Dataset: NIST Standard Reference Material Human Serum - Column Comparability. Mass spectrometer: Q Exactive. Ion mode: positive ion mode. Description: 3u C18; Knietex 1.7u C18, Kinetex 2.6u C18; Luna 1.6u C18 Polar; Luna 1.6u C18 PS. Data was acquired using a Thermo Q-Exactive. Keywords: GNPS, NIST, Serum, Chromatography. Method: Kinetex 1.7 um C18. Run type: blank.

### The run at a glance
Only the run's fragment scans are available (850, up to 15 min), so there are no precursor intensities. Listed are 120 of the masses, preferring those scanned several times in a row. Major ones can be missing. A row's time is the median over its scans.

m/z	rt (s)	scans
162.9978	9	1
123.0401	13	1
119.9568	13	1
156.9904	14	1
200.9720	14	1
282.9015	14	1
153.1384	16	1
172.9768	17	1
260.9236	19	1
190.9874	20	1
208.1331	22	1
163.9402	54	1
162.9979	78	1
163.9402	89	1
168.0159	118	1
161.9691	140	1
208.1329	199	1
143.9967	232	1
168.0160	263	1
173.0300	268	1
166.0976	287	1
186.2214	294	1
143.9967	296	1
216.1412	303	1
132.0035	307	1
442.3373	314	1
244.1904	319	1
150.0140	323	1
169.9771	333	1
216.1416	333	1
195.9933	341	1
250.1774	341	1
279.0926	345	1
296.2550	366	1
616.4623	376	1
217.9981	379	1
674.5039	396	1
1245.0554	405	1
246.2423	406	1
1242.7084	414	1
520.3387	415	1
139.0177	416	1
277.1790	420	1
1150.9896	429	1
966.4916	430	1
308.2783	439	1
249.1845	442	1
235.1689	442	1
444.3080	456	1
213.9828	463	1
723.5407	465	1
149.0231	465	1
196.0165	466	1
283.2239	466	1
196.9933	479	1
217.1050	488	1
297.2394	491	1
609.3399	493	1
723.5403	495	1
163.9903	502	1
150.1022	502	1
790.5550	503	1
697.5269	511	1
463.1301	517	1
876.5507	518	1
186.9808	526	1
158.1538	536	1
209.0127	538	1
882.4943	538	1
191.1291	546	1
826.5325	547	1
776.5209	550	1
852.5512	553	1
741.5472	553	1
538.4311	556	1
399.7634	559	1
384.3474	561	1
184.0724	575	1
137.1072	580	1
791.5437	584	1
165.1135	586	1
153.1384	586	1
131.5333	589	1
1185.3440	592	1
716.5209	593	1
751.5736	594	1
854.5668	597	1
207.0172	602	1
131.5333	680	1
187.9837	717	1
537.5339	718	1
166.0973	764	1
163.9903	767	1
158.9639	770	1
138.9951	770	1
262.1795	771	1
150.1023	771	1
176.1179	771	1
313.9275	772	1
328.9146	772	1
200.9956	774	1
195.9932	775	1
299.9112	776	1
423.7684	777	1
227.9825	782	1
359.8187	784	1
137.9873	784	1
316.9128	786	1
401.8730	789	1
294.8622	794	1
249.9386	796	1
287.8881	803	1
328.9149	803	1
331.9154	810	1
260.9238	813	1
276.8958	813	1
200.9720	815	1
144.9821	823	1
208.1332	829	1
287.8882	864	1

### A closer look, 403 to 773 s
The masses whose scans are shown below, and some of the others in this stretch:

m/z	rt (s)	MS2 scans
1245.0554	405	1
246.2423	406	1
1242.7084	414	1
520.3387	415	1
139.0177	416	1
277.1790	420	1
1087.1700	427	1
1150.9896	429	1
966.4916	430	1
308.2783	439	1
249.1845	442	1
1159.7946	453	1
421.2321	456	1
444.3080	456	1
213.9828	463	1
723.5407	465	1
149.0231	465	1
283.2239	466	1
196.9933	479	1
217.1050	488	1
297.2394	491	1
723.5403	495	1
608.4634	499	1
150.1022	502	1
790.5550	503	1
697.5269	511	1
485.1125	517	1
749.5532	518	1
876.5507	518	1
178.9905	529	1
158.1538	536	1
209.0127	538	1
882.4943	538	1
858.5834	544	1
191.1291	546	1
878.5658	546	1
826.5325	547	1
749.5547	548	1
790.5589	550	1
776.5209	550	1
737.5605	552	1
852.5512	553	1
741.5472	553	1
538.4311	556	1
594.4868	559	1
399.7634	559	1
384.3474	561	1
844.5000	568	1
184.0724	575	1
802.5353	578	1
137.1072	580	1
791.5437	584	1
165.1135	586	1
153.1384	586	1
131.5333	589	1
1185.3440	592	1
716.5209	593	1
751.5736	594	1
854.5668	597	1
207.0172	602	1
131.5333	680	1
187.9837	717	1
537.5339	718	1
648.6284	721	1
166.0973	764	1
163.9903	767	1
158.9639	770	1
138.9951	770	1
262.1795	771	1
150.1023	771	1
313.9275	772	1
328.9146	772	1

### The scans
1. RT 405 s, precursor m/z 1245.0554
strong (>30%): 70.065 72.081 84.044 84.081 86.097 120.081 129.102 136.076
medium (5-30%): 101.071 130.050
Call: Formula: undetermined. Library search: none.

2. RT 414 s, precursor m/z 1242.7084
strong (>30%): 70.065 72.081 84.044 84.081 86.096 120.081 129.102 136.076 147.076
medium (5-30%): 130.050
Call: Best ion formula, uncertain: C59H96N13O16+.
Fragment ions: 147.076 C5H11N2O3+; 136.076 C8H10NO+; 130.050 C5H8NO3+; 129.102 C6H13N2O+; 120.081 C8H10N+; 86.096 C5H12N+; 84.081 C5H10N+; 84.044 C4H6NO+; 72.081 C4H10N+; 70.065 C4H8N+

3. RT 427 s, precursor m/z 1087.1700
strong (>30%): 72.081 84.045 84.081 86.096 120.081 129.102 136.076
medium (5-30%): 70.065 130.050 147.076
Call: Formula: undetermined. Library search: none.

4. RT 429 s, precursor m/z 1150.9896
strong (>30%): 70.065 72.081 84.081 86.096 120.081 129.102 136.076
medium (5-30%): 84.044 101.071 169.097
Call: Formula: undetermined. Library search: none.

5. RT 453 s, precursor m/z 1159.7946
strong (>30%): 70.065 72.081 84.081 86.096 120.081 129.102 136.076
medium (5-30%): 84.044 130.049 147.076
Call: Formula: undetermined. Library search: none.

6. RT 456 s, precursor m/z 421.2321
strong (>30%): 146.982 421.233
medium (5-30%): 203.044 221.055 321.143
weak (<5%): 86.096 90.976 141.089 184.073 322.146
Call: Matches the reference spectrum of Tri(butoxyethyl)phosphate. Formula C18H39O7P, ion [M+Na]+, structure CCCCOCCOP(=O)(OCCOCCCC)OCCOCCCC. Compound class: Organic acids and derivatives / Organic phosphoric acids and derivatives.
Fragment ions: 421.233 C18H39NaO7P+ (precursor); 321.143 C12H27NaO6P+; 221.055 C6H15NaO5P+; 203.044 C6H13NaO4P+; 146.982 C2H5NaO4P+; 141.089 C6H14NaO2+

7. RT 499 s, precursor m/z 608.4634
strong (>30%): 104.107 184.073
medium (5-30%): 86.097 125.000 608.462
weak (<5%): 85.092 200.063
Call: Fragments are those of a lysophosphatidylcholine. Mass fits LPC 24:0, C32H66NO7P, as [M+H]+.
Fragment ions: 608.462 C32H67NO7P+ (precursor); 184.073 C5H15NO4P+; 125.000 C2H6O4P+; 104.107 C5H14NO+; 86.097 C5H12N+

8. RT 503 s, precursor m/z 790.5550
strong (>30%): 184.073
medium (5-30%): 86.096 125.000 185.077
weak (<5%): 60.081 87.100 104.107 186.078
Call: Likely formula C42H80NO10P ([M+H]+, ion C42H81NO10P+). Class: Glycerophospholipids.
Fragment ions: 184.073 C5H15NO4P+; 125.000 C2H6O4P+; 86.096 C5H12N+

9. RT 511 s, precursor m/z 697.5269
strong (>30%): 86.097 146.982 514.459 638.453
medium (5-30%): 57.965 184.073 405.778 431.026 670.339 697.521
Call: Lipid SM 32:1;O2 (C37H75N2O6P, [M+Na]+); chains and positions are not fixed.
Fragment ions: 697.521 C37H75N2NaO6P+ (precursor); 638.453 C34H66NNaO6P+; 146.982 C2H5NaO4P+; 86.097 C5H12N+

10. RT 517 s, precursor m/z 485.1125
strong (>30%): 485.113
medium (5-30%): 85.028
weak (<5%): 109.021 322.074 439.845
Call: Composition C23H21F3N2NaO3S+; not identified further. This ion alone may not settle the call.
Fragment ions: 485.113 C23H21F3N2NaO3S+ (precursor); 85.028 C4H5O2+

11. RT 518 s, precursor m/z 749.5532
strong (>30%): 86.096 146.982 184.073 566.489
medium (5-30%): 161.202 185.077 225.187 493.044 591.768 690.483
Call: Composition C41H79N2NaO6P+; not identified further. Class: Sphingolipids.
Fragment ions: 690.483 C38H70NNaO6P+; 146.982 C2H5NaO4P+; 86.096 C5H12N+

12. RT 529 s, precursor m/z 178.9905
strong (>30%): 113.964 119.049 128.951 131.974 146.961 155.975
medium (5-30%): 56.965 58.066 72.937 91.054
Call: Reads as inorganic or metal-containing ion.

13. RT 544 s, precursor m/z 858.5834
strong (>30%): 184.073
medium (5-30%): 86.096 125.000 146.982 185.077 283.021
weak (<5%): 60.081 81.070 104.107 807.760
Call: Best ion formula, uncertain: C46H85NO11P+. Class: Glycerophospholipids.
Fragment ions: 283.021 C8H12O9P+; 184.073 C5H15NO4P+; 125.000 C2H6O4P+; 86.096 C5H12N+

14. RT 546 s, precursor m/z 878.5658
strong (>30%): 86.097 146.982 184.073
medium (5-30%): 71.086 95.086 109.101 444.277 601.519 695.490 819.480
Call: Formula: undetermined. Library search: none.

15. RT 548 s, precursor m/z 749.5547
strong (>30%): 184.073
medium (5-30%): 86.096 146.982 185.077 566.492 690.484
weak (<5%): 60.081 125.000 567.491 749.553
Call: Composition C41H79N2NaO6P+; not identified further. Class: Sphingolipids.
Fragment ions: 749.553 C41H79N2NaO6P+ (precursor); 690.484 C38H70NNaO6P+; 146.982 C2H5NaO4P+; 86.096 C5H12N+

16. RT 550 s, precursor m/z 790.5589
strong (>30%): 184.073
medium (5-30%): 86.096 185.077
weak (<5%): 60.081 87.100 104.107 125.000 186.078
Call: Likely formula C42H80NO10P ([M+H]+, ion C42H81NO10P+). Class: Glycerophospholipids.
Fragment ions: 184.073 C5H15NO4P+; 125.000 C2H6O4P+; 86.096 C5H12N+

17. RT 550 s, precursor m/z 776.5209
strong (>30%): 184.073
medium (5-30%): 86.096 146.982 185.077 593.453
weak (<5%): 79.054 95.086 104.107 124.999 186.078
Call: Composition C42H76NNaO8P+; not identified further. Class: Glycerophospholipids.
Fragment ions: 146.982 C2H5NaO4P+; 86.096 C5H12N+

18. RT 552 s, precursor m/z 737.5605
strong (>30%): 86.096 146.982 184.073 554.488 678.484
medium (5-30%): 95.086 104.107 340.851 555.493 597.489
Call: Composition C40H79N2NaO6P+; not identified further.
Fragment ions: 678.484 C37H70NNaO6P+; 146.982 C2H5NaO4P+; 104.107 C5H14NO+; 95.086 C7H11+; 86.096 C5H12N+

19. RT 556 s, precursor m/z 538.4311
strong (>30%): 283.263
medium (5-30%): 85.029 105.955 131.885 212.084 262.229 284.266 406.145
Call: Ranked ion formulas (unconfirmed): C28H60NO8+, score 0.25. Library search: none.

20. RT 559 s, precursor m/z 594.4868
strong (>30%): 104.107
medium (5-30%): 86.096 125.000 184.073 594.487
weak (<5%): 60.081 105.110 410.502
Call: Composition C32H69NO6P+; not identified further. Class: Glycerophospholipids.
Fragment ions: 594.487 C32H69NO6P+ (precursor); 184.073 C5H15NO4P+; 125.000 C2H6O4P+; 104.107 C5H14NO+; 86.096 C5H12N+; 60.081 C3H10N+

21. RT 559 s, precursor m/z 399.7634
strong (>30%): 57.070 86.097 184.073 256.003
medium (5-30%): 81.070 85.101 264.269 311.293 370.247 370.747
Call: Formula: undetermined. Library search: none.

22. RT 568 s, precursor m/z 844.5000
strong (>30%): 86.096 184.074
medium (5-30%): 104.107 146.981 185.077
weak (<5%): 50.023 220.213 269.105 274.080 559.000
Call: Formula: undetermined. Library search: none.

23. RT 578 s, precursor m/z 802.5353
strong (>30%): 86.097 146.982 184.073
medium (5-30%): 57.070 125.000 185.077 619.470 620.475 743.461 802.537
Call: Composition C44H78NNaO8P+; not identified further. Class: Glycerophospholipids.
Fragment ions: 802.537 C44H78NNaO8P+ (precursor); 743.461 C41H69NaO8P+; 146.982 C2H5NaO4P+; 86.097 C5H12N+; 57.070 C4H9+

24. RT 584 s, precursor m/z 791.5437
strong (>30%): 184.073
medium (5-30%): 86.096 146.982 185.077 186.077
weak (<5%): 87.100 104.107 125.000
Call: Best ion formula, uncertain: C45H77NO8P+.

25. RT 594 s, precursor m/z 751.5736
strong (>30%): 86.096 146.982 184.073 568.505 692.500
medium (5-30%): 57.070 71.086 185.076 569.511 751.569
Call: Composition C41H81N2NaO6P+; not identified further. Class: Sphingolipids.
Fragment ions: 751.569 C41H81N2NaO6P+ (precursor); 692.500 C38H72NNaO6P+; 146.982 C2H5NaO4P+; 86.096 C5H12N+; 71.086 C5H11+; 57.070 C4H9+

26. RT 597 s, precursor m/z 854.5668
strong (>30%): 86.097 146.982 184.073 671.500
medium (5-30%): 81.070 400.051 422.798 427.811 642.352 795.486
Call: A weak lead: PC 40:7, C48H82NO8P, [M+Na]+.
Fragment ions: 642.352 C34H54NNaO7P+; 146.982 C2H5NaO4P+; 86.097 C5H12N+; 81.070 C6H9+

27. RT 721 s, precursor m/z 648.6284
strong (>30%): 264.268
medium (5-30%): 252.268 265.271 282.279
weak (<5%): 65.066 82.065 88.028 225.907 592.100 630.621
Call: The fragments point to ceramide: Cer 18:1;O2/24:1, C42H81NO3, [M+H]+.
Fragment ions: 282.279 C18H36NO+; 264.268 C18H34N+; 252.268 C17H34N+

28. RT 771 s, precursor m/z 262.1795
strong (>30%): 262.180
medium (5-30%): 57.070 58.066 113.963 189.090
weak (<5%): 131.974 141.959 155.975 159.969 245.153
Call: Likely formula C16H23NO2 ([M+H]+, ion C16H24NO2+).
Fragment ions: 262.180 C16H24NO2+ (precursor); 245.153 C16H21O2+; 189.090 C12H13O2+; 58.066 C3H8N+; 57.070 C4H9+
Chance of each structure for C16H25NO3 [M+H-H2O]+: Axomadol, COc1cccc(C2(O)CC(O)CCC2CN(C)C)c1 13%; something else 87%

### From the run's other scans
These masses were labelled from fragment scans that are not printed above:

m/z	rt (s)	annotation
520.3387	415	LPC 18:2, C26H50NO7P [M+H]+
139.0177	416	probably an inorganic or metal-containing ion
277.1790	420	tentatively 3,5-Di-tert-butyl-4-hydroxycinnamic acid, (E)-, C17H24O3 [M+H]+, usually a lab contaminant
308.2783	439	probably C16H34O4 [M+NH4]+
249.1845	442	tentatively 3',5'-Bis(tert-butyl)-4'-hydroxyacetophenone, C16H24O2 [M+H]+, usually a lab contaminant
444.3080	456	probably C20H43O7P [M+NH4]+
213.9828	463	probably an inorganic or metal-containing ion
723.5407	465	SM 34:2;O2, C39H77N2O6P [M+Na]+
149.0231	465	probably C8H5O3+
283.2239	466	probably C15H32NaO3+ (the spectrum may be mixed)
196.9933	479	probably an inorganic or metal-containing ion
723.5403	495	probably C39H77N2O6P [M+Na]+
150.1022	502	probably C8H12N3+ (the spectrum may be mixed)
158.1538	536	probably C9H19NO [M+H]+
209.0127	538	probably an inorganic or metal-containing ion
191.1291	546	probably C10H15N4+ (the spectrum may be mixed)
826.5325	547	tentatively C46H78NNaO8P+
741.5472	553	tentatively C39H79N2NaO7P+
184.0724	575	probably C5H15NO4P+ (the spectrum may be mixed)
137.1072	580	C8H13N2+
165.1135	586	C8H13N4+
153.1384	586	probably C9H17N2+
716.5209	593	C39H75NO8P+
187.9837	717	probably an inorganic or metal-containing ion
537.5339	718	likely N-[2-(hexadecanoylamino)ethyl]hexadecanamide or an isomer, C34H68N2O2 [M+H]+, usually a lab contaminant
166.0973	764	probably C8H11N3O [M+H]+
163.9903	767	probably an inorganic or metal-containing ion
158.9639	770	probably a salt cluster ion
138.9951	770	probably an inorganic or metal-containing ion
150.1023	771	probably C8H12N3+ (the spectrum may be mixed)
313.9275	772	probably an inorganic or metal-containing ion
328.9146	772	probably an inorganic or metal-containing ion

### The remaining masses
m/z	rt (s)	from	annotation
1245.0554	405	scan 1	not assigned
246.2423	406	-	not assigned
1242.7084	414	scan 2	tentatively C59H96N13O16+
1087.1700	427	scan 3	not assigned
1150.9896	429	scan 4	not assigned
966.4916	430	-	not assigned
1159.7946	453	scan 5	not assigned
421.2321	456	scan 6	putatively Tri(butoxyethyl)phosphate, C18H39O7P [M+Na]+, usually a lab contaminant
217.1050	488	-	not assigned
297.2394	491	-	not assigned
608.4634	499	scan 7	LPC 24:0, C32H66NO7P [M+H]+
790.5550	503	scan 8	probably C42H80NO10P [M+H]+
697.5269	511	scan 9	SM 32:1;O2, C37H75N2O6P [M+Na]+
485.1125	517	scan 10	probably C23H21F3N2NaO3S+
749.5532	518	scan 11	C41H79N2NaO6P+
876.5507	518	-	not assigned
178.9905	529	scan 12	probably an inorganic or metal-containing ion
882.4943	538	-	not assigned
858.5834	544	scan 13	tentatively C46H85NO11P+
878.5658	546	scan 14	not assigned
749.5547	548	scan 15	C41H79N2NaO6P+
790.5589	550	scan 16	probably C42H80NO10P [M+H]+
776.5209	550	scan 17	C42H76NNaO8P+
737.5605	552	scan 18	C40H79N2NaO6P+
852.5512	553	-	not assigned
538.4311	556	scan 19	not assigned
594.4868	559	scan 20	C32H69NO6P+
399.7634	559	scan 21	not assigned
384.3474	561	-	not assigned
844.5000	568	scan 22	not assigned
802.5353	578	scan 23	C44H78NNaO8P+
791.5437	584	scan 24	perhaps an isotope peak of C45H77NO8P+
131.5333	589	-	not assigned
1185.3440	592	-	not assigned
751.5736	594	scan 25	C41H81N2NaO6P+
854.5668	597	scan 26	tentatively PC 40:7, C48H82NO8P [M+Na]+
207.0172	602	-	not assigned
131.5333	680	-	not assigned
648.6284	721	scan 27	Cer 18:1;O2/24:1, C42H81NO3 [M+H]+
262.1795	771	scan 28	probably C16H23NO2 [M+H]+